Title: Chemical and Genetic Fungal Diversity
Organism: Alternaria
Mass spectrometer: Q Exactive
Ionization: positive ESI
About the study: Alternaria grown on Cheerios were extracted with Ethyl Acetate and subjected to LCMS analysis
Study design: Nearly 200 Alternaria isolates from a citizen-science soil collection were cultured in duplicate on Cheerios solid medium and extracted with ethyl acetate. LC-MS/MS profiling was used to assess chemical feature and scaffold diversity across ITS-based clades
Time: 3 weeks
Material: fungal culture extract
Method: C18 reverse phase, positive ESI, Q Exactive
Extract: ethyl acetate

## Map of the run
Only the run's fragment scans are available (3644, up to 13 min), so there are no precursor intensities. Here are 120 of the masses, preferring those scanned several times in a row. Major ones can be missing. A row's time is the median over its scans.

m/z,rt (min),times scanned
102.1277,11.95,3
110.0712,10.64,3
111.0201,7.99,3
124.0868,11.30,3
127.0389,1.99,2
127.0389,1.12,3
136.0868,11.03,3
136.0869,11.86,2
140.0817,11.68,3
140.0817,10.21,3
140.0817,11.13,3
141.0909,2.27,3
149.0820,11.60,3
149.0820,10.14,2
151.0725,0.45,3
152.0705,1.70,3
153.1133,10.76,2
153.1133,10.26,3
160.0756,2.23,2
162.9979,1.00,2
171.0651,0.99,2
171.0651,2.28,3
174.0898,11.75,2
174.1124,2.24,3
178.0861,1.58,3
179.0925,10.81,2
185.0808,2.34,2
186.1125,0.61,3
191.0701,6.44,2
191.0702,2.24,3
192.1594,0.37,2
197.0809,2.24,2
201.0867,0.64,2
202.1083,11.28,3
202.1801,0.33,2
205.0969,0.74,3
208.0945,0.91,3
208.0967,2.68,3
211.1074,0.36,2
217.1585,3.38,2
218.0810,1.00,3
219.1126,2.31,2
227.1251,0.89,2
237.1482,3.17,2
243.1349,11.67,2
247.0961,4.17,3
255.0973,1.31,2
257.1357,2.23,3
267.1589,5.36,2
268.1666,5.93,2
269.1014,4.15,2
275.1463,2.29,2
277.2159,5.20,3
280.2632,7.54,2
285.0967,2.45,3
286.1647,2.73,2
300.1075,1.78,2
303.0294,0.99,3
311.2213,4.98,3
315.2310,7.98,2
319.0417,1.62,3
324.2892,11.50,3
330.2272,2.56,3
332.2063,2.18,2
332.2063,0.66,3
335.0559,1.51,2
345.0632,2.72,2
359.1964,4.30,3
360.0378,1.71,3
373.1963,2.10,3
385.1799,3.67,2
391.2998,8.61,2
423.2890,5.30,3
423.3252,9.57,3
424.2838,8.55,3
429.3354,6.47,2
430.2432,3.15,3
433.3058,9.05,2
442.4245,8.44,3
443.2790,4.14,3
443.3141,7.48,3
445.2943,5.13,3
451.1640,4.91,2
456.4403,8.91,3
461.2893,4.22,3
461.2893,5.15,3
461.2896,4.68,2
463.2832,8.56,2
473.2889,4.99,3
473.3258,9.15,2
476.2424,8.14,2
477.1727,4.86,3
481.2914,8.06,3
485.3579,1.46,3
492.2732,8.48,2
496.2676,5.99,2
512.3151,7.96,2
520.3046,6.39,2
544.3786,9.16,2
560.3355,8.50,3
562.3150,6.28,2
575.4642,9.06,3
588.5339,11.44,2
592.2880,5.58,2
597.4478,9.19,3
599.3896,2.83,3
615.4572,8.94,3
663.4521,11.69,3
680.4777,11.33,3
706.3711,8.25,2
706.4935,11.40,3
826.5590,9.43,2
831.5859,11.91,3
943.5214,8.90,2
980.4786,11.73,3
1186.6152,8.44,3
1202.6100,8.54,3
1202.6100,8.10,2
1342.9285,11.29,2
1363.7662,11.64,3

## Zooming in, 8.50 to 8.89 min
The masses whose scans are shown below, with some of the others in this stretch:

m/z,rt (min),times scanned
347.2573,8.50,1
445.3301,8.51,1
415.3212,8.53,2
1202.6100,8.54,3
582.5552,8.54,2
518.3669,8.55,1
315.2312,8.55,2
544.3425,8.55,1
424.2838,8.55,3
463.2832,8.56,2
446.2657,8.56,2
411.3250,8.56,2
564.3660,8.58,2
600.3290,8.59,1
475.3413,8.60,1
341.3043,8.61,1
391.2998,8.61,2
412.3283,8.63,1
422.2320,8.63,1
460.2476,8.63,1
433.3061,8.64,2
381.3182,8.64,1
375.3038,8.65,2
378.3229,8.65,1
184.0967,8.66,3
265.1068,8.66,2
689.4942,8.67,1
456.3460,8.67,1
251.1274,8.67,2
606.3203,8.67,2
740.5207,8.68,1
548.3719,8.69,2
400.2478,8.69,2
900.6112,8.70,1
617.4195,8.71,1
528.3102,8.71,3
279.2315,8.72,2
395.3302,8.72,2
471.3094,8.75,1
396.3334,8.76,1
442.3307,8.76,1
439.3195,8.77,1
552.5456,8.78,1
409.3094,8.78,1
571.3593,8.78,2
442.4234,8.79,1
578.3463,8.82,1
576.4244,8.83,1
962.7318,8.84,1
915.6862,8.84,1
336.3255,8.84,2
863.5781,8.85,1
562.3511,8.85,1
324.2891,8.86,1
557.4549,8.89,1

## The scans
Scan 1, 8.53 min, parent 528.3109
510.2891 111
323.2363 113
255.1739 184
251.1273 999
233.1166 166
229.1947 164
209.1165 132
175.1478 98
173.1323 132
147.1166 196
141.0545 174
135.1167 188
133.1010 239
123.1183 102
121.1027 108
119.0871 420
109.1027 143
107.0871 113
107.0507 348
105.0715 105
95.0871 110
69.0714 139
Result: The ion is C34H42NO4+. Estimated probability 0.98.
Annotated peaks:
133.1010: C10H13+
135.1167: C10H15+
141.0545: C7H9O3+
147.1166: C11H15+
173.1323: C13H17+
175.1478: C13H19+
209.1165: C12H17O3+
229.1947: C17H25+
233.1166: C14H17O3+
251.1273: C14H19O4+
255.1739: C18H23O+
323.2363: C23H31O+

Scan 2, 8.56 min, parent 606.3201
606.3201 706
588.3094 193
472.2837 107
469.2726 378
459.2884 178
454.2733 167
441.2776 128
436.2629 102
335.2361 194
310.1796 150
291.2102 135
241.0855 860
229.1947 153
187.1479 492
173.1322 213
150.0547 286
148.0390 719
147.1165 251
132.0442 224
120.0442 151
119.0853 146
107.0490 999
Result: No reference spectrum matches. Ranked ion formulas (unconfirmed): C39H44NO5+ 0.78; C31H48N3O7S+ 0.09. Under C39H44NO5+: fragment formulas: 588.3094 C39H42NO4+, 472.2837 C31H38NO3+, 469.2726 C32H37O3+, 459.2884 C31H39O3+, 454.2733 C31H36NO2+, 441.2776 C31H37O2+, 436.2629 C31H34NO+, 335.2361 C24H31O+, 310.1796 C20H24NO2+, 291.2102 C22H27+, 241.0855 C15H13O3+, 229.1947 C17H25+, 187.1479 C14H19+, 173.1322 C13H17+, 150.0547 C8H8NO2+, 148.0390 C8H6NO2+, 147.1165 C11H15+, 132.0442 C8H6NO+, 120.0442 C7H6NO+, 119.0853 C9H11+, 107.0490 C7H7O+. Mass differences fit H2O to 588.3094.

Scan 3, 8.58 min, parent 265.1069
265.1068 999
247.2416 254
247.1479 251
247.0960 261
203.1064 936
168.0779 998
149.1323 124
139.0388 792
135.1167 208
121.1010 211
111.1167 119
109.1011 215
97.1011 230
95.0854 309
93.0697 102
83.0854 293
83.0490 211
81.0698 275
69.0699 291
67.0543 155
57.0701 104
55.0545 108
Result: The ion is C14H17O5+. Estimated probability 1.00.
Annotated peaks:
55.0545: C4H7+
57.0701: C4H9+
67.0543: C5H7+
69.0699: C5H9+
81.0698: C6H9+
83.0490: C5H7O+
83.0854: C6H11+
93.0697: C7H9+
95.0854: C7H11+
97.1011: C7H13+
109.1011: C8H13+
135.1167: C10H15+
139.0388: C7H7O3+
149.1323: C11H17+
168.0779: C9H12O3+•
203.1064: C13H15O2+ (CH2O3 lost)
247.0960: C14H15O4+ (H2O lost)
265.1068: C14H17O5+ (precursor)

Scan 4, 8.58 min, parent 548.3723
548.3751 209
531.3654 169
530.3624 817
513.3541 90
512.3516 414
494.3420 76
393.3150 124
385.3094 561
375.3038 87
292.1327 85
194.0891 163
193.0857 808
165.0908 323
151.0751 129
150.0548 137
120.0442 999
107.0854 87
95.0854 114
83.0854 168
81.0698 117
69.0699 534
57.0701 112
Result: Tentative composition C35H50NO4+. Estimated probability 0.77.
Annotated peaks:
57.0701: C4H9+
69.0699: C5H9+
81.0698: C6H9+
83.0854: C6H11+
95.0854: C7H11+
107.0854: C8H11+
120.0442: C7H6NO+
150.0548: C8H8NO2+
151.0751: C9H11O2+
165.0908: C10H13O2+
193.0857: C11H13O3+
292.1327: C19H18NO2+
375.3038: C28H39+
385.3094: C26H41O2+
393.3150: C28H41O+
494.3420: C35H44NO+ (3 H2O lost)
512.3516: C35H46NO2+ (2 H2O lost)
530.3624: C35H48NO3+ (H2O lost)
548.3751: C35H50NO4+ (precursor)

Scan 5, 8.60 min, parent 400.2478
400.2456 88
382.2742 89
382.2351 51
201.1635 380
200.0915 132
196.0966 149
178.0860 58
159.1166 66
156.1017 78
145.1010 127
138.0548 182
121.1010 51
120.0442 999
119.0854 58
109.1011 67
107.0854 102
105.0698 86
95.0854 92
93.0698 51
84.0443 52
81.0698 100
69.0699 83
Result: Likely formula C24H33NO4 ([M+H]+, ion C24H34NO4+). Estimated probability 0.93.
Ranked candidates for C24H33NO4 [M+H]+:
CC=CC=CC1C=CC2CC(C)CCC2C1(C)C(=O)C1C(=O)NC(C(C)O)C1=O (0.17)
CC=CC=CC1C=CC2CC(C)CCC2C1(C)C(=O)C1=C(O)C(CO)N(C)C1=O (in silico) (0.07)
something else (0.76)
Annotated peaks:
69.0699: C5H9+
81.0698: C6H9+
84.0443: C4H6NO+
93.0698: C7H9+
95.0854: C7H11+
105.0698: C8H9+
107.0854: C8H11+
109.1011: C8H13+
119.0854: C9H11+
120.0442: C7H6NO+
138.0548: C7H8NO2+
145.1010: C11H13+
156.1017: C8H14NO2+
159.1166: C12H15+
178.0860: C10H12NO2+
196.0966: C10H14NO3+
200.0915: C9H14NO4+
201.1635: C15H21+
400.2456: C24H34NO4+ (precursor)

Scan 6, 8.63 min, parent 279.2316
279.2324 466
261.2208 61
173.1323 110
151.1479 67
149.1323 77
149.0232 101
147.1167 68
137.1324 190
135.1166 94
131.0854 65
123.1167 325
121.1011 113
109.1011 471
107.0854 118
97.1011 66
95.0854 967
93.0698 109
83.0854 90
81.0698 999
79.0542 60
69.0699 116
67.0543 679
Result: The ion is C18H31O2+. Estimated probability 1.00. Class: Fatty Acyls.
Annotated peaks:
67.0543: C5H7+
69.0699: C5H9+
79.0542: C6H7+
81.0698: C6H9+
83.0854: C6H11+
93.0698: C7H9+
95.0854: C7H11+
97.1011: C7H13+
107.0854: C8H11+
109.1011: C8H13+
123.1167: C9H15+
131.0854: C10H11+
135.1166: C10H15+
137.1324: C10H17+
147.1167: C11H15+
149.1323: C11H17+
151.1479: C11H19+
261.2208: C18H29O+ (H2O lost)
279.2324: C18H31O2+ (precursor)

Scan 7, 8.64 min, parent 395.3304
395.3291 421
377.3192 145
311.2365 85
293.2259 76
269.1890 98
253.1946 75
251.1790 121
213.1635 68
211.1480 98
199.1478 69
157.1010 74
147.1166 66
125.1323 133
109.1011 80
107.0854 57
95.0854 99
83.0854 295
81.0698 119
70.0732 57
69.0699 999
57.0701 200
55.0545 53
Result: The ion is C28H43O+. Estimated probability 1.00. Class: Steroids and steroid derivatives.
Annotated peaks:
55.0545: C4H7+
57.0701: C4H9+
69.0699: C5H9+
81.0698: C6H9+
83.0854: C6H11+
95.0854: C7H11+
107.0854: C8H11+
109.1011: C8H13+
125.1323: C9H17+
147.1166: C11H15+
157.1010: C12H13+
199.1478: C15H19+
211.1480: C16H19+
213.1635: C16H21+
251.1790: C19H23+
253.1946: C19H25+
269.1890: C19H25O+
293.2259: C22H29+
311.2365: C22H31O+ (C6H12 lost)
377.3192: C28H41+ (H2O lost)
395.3291: C28H43O+ (precursor)

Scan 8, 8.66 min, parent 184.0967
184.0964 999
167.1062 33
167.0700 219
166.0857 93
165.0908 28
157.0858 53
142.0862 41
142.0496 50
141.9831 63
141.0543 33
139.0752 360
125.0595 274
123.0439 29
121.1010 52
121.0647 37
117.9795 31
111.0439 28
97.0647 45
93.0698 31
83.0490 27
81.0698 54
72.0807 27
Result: The ion is C9H14NO3+. Estimated probability 0.99.
Annotated peaks:
72.0807: C4H10N+
81.0698: C6H9+
83.0490: C5H7O+
93.0698: C7H9+ (C2H5NO3 lost)
97.0647: C6H9O+ (C3H5NO2 lost)
111.0439: C6H7O2+ (C3H7NO lost)
121.0647: C8H9O+ (CH5NO2 lost)
123.0439: C7H7O2+ (C2H7NO lost)
125.0595: C7H9O2+ (C2H5NO lost)
139.0752: C8H11O2+ (CH3NO lost)
141.0543: C7H9O3+ (C2H5N lost)
142.0496: C6H8NO3+ (C3H6 lost)
142.0862: C7H12NO2+ (C2H2O lost)
157.0858: C8H13O3+ (HCN lost)
166.0857: C9H12NO2+ (H2O lost)
167.0700: C9H11O3+ (NH3 lost)
184.0964: C9H14NO3+ (precursor)

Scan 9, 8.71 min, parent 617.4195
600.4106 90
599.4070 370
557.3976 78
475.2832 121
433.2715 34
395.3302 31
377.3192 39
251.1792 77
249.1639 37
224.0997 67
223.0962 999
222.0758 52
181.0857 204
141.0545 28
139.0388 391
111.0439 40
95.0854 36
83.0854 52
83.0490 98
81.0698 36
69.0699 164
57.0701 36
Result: Tentative composition C40H57O5+. Estimated probability 0.82.
Annotated peaks:
69.0699: C5H9+
83.0490: C5H7O+
83.0854: C6H11+
139.0388: C7H7O3+
181.0857: C10H13O3+
223.0962: C12H15O4+
251.1792: C19H23+
475.2832: C31H39O4+
557.3976: C38H53O3+ (C2H4O2 lost)
599.4070: C40H55O4+ (H2O lost)

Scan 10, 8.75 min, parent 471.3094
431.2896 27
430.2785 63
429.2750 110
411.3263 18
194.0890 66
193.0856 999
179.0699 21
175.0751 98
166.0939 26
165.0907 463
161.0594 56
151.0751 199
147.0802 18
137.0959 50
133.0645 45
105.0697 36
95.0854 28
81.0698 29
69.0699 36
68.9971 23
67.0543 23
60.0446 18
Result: Tentative composition C29H43O5+. Estimated probability 0.82.
Annotated peaks:
133.0645: C9H9O+
137.0959: C9H13O+
151.0751: C9H11O2+
161.0594: C10H9O2+
165.0907: C10H13O2+
175.0751: C11H11O2+
193.0856: C11H13O3+

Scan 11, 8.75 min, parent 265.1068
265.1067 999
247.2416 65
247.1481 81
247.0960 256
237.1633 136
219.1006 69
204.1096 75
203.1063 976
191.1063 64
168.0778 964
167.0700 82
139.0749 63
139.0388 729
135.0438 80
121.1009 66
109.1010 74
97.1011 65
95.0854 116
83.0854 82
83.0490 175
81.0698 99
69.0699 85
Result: The ion is C14H17O5+. Estimated probability 1.00.
Annotated peaks:
69.0699: C5H9+
81.0698: C6H9+
83.0490: C5H7O+
83.0854: C6H11+
95.0854: C7H11+
97.1011: C7H13+
109.1010: C8H13+
135.0438: C8H7O2+
139.0388: C7H7O3+
139.0749: C8H11O2+
167.0700: C9H11O3+ (C5H6O2 lost)
168.0778: C9H12O3+•
191.1063: C12H15O2+ (C2H2O3 lost)
203.1063: C13H15O2+ (CH2O3 lost)
219.1006: C13H15O3+ (CH2O2 lost)
247.0960: C14H15O4+ (H2O lost)
265.1067: C14H17O5+ (precursor)

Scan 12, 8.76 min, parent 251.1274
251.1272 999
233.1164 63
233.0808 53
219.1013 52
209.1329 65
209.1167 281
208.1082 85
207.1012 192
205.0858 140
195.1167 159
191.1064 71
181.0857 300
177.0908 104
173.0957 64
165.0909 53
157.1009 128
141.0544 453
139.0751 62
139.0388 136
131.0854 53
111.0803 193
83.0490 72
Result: The ion is C14H19O4+. Estimated probability 1.00.
Annotated peaks:
83.0490: C5H7O+
111.0803: C7H11O+
131.0854: C10H11+
139.0388: C7H7O3+
139.0751: C8H11O2+
141.0544: C7H9O3+
157.1009: C12H13+ (C2H6O4 lost)
165.0909: C10H13O2+ (C4H6O2 lost)
173.0957: C12H13O+ (C2H6O3 lost)
177.0908: C11H13O2+ (C3H6O2 lost)
181.0857: C10H13O3+ (C4H6O lost)
191.1064: C12H15O2+ (C2H4O2 lost)
205.0858: C12H13O3+ (C2H6O lost)
207.1012: C12H15O3+ (C2H4O lost)
208.1082: C12H16O3+•
209.1167: C12H17O3+ (C2H2O lost)
219.1013: C13H15O3+ (CH4O lost)
233.1164: C14H17O3+ (H2O lost)
251.1272: C14H19O4+ (precursor)

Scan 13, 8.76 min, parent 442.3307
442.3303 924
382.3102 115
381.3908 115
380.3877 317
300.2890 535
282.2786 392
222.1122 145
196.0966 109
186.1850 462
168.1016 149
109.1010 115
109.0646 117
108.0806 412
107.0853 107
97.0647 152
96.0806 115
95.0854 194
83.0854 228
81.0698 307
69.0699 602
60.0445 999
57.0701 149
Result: Tentative composition C28H44NO3+. Estimated probability 0.86.
Annotated peaks:
57.0701: C4H9+
60.0445: C2H6NO+
69.0699: C5H9+
81.0698: C6H9+
83.0854: C6H11+
95.0854: C7H11+
96.0806: C6H10N+
97.0647: C6H9O+
107.0853: C8H11+
108.0806: C7H10N+
109.0646: C7H9O+
109.1010: C8H13+
168.1016: C9H14NO2+
186.1850: C11H24NO+
196.0966: C10H14NO3+
222.1122: C12H16NO3+
282.2786: C18H36NO+
300.2890: C18H38NO2+
382.3102: C26H40NO+ (C2H4O2 lost)
442.3303: C28H44NO3+ (precursor)

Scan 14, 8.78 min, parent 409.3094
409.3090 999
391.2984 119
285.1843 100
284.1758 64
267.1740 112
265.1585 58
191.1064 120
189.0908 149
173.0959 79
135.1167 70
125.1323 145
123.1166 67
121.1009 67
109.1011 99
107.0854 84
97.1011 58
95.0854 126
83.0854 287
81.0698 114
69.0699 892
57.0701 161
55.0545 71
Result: Likely formula C28H40O2 ([M+H]+, ion C28H41O2+). Estimated probability 0.78. Class: Steroids and steroid derivatives.
Ranked candidates for C28H40O2 [M+H]+:
ganodesterone, CC(C)C(C)C=CC(C)C1CCC2C3=CC(=O)C4=CC(=O)CCC4(C)C3CCC21C (0.14)
CC(C)C(C)C=CC(C)C1CCC2C3=C(CCC21C)C1(C)CCC(=O)CC1=CC3=O (in silico) (0.10)
something else (0.76)
Annotated peaks:
55.0545: C4H7+
57.0701: C4H9+
69.0699: C5H9+
81.0698: C6H9+
83.0854: C6H11+
95.0854: C7H11+
97.1011: C7H13+
107.0854: C8H11+
109.1011: C8H13+
123.1166: C9H15+
125.1323: C9H17+
135.1167: C10H15+
173.0959: C12H13O+
189.0908: C12H13O2+
191.1064: C12H15O2+
265.1585: C19H21O+
267.1740: C19H23O+
285.1843: C19H25O2+
391.2984: C28H39O+ (H2O lost)
409.3090: C28H41O2+ (precursor)

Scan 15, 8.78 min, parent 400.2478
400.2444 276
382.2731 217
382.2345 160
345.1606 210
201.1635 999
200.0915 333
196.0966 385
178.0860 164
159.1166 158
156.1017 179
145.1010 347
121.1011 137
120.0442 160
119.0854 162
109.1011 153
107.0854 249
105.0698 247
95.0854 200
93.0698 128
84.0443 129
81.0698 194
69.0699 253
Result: Likely formula C24H33NO4 ([M+H]+, ion C24H34NO4+). Estimated probability 0.96.
Ranked candidates for C24H33NO4 [M+H]+:
CC=CC=CC1C=CC2CC(C)CCC2C1(C)C(=O)C1C(=O)NC(C(C)O)C1=O (0.17)
CC=CC=CC1C=CC2CC(C)CCC2C1(C)C(=O)C1=C(O)C(CO)N(C)C1=O (in silico) (0.07)
something else (0.76)
Annotated peaks:
69.0699: C5H9+
81.0698: C6H9+
84.0443: C4H6NO+
93.0698: C7H9+
95.0854: C7H11+
105.0698: C8H9+
107.0854: C8H11+
109.1011: C8H13+
119.0854: C9H11+
120.0442: C7H6NO+
145.1010: C11H13+
156.1017: C8H14NO2+
159.1166: C12H15+
178.0860: C10H12NO2+
196.0966: C10H14NO3+
200.0915: C9H14NO4+
201.1635: C15H21+
400.2444: C24H34NO4+ (precursor)

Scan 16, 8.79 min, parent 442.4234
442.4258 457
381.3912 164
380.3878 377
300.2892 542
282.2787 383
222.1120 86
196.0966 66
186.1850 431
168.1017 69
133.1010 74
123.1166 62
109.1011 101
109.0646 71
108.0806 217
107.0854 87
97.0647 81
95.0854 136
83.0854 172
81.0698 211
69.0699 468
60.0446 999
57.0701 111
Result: Tentative composition C27H56NO3+. Estimated probability 0.85.
Annotated peaks:
57.0701: C4H9+
60.0446: C2H6NO+
69.0699: C5H9+
81.0698: C6H9+
83.0854: C6H11+
95.0854: C7H11+
97.0647: C6H9O+
107.0854: C8H11+
108.0806: C7H10N+
109.0646: C7H9O+
109.1011: C8H13+
123.1166: C9H15+
133.1010: C10H13+
186.1850: C11H24NO+
282.2787: C18H36NO+
300.2892: C18H38NO2+
380.3878: C25H50NO+ (C2H6O2 lost)
442.4258: C27H56NO3+ (precursor)

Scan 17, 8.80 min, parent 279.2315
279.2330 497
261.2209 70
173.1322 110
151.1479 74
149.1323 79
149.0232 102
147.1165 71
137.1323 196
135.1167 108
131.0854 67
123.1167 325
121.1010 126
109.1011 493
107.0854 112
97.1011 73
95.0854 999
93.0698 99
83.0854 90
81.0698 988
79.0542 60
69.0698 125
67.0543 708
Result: The ion is C18H31O2+. Estimated probability 1.00. Class: Fatty Acyls.
Annotated peaks:
67.0543: C5H7+
69.0698: C5H9+
79.0542: C6H7+
81.0698: C6H9+
83.0854: C6H11+
93.0698: C7H9+
95.0854: C7H11+
97.1011: C7H13+
107.0854: C8H11+
109.1011: C8H13+
123.1167: C9H15+
131.0854: C10H11+
135.1167: C10H15+
137.1323: C10H17+
147.1165: C11H15+
149.1323: C11H17+
151.1479: C11H19+
261.2209: C18H29O+ (H2O lost)
279.2330: C18H31O2+ (precursor)

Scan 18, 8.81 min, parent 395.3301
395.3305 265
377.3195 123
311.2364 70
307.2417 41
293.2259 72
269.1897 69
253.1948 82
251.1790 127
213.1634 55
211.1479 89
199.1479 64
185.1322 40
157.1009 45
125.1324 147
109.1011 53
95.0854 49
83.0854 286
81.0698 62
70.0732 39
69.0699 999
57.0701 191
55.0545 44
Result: The ion is C28H43O+. Estimated probability 1.00. Class: Steroids and steroid derivatives.
Annotated peaks:
55.0545: C4H7+
57.0701: C4H9+
69.0699: C5H9+
81.0698: C6H9+
83.0854: C6H11+
95.0854: C7H11+
109.1011: C8H13+
125.1324: C9H17+
157.1009: C12H13+
185.1322: C14H17+
199.1479: C15H19+
211.1479: C16H19+
213.1634: C16H21+
251.1790: C19H23+
253.1948: C19H25+
269.1897: C19H25O+
293.2259: C22H29+
307.2417: C23H31+ (C5H12O lost)
311.2364: C22H31O+ (C6H12 lost)
377.3195: C28H41+ (H2O lost)
395.3305: C28H43O+ (precursor)

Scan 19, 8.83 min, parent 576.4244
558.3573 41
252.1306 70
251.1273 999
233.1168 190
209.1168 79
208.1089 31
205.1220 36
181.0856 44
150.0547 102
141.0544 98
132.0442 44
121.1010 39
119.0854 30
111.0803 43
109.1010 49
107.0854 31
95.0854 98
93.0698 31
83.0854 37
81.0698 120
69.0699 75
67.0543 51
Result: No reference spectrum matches. Ranked ion formulas (unconfirmed): C34H58NO6+ 0.78. Top candidate: [M+NH4]+ of C34H54O6. Under C34H58NO6+: fragments: 251.1273 C14H19O4+, 233.1168 C14H17O3+, 209.1168 C12H17O3+, 181.0856 C10H13O3+, 150.0547 C8H8NO2+, 141.0544 C7H9O3+, 111.0803 C7H11O+, 109.1010 C8H13+, 95.0854 C7H11+, 81.0698 C6H9+, 69.0699 C5H9+, 67.0543 C5H7+.

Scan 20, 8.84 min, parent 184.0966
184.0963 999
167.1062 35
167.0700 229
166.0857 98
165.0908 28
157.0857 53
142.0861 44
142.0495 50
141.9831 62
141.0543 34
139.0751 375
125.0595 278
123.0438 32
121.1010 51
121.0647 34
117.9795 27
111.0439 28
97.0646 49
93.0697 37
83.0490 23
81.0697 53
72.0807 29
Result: The ion is C9H14NO3+. Estimated probability 1.00.
Annotated peaks:
72.0807: C4H10N+
81.0697: C6H9+
83.0490: C5H7O+
93.0697: C7H9+ (C2H5NO3 lost)
97.0646: C6H9O+ (C3H5NO2 lost)
111.0439: C6H7O2+ (C3H7NO lost)
121.0647: C8H9O+ (CH5NO2 lost)
123.0438: C7H7O2+ (C2H7NO lost)
125.0595: C7H9O2+ (C2H5NO lost)
139.0751: C8H11O2+ (CH3NO lost)
141.0543: C7H9O3+ (C2H5N lost)
142.0495: C6H8NO3+ (C3H6 lost)
142.0861: C7H12NO2+ (C2H2O lost)
157.0857: C8H13O3+ (HCN lost)
166.0857: C9H12NO2+ (H2O lost)
167.0700: C9H11O3+ (NH3 lost)
184.0963: C9H14NO3+ (precursor)

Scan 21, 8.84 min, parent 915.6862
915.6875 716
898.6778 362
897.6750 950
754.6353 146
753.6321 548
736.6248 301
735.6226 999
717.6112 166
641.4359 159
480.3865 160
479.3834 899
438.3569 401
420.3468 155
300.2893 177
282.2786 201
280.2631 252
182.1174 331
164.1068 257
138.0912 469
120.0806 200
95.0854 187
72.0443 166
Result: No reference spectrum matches. Formula: undetermined. Mass differences fit H2O to 897.6750, C6H10O5 to 753.6321, C6H12O6 to 735.6226. By mass alone: 164.1068 C10H14NO+, 138.0912 C8H12NO+, 120.0806 C8H10N+, 95.0854 C7H11+, 72.0443 C3H6NO+. Often a marker: 120.0806 (phenylalanine immonium); isomers are possible.

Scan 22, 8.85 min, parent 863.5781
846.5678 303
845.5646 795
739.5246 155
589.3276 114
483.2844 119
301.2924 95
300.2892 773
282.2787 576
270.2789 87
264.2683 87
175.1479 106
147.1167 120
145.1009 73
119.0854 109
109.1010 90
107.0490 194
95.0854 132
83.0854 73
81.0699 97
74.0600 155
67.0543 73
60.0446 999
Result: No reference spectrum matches. Formula: undetermined. By mass alone: 147.1167 C11H15+, 145.1009 C11H13+, 119.0854 C9H11+, 109.1010 C8H13+, 107.0490 C7H7O+, 95.0854 C7H11+, 83.0854 C6H11+, 81.0699 C6H9+, 74.0600 C3H8NO+, 67.0543 C5H7+, 60.0446 C2H6NO+.

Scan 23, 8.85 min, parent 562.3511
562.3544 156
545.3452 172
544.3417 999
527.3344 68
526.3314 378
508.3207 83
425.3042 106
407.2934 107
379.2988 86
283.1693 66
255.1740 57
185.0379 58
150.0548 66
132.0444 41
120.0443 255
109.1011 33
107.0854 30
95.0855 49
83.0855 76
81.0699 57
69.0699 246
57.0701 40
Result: Level 4: C35H48NO5+.
Annotated peaks:
57.0701: C4H9+
69.0699: C5H9+
81.0699: C6H9+
83.0855: C6H11+
95.0855: C7H11+
120.0443: C7H6NO+
132.0444: C8H6NO+
150.0548: C8H8NO2+
255.1740: C18H23O+
283.1693: C19H23O2+
379.2988: C27H39O+
407.2934: C28H39O2+
425.3042: C28H41O3+
508.3207: C35H42NO2+ (3 H2O lost)
526.3314: C35H44NO3+ (2 H2O lost)
544.3417: C35H46NO4+ (H2O lost)
562.3544: C35H48NO5+ (precursor)

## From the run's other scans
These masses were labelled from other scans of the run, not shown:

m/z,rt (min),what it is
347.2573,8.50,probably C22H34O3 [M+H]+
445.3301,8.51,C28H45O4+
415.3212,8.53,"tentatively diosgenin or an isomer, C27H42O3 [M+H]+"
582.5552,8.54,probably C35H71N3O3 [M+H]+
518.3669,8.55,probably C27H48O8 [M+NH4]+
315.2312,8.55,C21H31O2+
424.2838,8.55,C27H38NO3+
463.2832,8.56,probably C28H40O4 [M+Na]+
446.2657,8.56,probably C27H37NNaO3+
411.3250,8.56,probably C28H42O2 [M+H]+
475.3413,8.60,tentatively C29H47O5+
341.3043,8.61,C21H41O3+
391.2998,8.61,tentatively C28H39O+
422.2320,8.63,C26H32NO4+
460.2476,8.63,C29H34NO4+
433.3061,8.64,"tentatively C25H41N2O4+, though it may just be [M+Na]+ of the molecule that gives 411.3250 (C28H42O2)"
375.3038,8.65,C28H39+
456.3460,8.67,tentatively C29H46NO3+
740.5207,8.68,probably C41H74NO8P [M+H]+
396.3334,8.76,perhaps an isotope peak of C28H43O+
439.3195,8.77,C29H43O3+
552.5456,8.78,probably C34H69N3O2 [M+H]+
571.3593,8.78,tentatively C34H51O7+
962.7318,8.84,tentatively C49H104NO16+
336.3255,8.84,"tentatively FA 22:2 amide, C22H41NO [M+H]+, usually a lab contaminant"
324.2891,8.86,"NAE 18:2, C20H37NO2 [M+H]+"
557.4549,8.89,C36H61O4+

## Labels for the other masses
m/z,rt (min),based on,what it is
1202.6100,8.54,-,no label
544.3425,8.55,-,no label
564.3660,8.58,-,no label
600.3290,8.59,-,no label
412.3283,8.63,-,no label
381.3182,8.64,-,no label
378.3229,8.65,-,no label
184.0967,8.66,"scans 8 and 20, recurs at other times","C9H14NO3+ (perhaps background, or a peak's tail)"
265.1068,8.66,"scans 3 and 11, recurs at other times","C14H17O5+ (perhaps background, or a peak's tail)"
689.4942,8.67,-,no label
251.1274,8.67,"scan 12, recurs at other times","C14H19O4+ (perhaps background, or a peak's tail)"
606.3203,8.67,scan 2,no label
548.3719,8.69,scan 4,tentatively C35H50NO4+
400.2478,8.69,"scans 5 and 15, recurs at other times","probably C24H33NO4 [M+H]+ (perhaps background, or a peak's tail)"
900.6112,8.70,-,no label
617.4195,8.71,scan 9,tentatively C40H57O5+
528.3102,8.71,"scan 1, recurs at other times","C34H42NO4+ (perhaps background, or a peak's tail)"
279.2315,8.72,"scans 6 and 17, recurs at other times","C18H31O2+ (perhaps background, or a peak's tail)"
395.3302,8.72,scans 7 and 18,C28H43O+
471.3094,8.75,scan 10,tentatively C29H43O5+
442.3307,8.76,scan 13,tentatively C28H44NO3+
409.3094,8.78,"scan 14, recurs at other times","probably C28H40O2 [M+H]+ (perhaps background, or a peak's tail)"
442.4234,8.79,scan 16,tentatively C27H56NO3+
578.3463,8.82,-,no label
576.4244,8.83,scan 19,no label
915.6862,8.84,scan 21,no label
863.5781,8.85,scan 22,no label
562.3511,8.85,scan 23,C35H48NO5+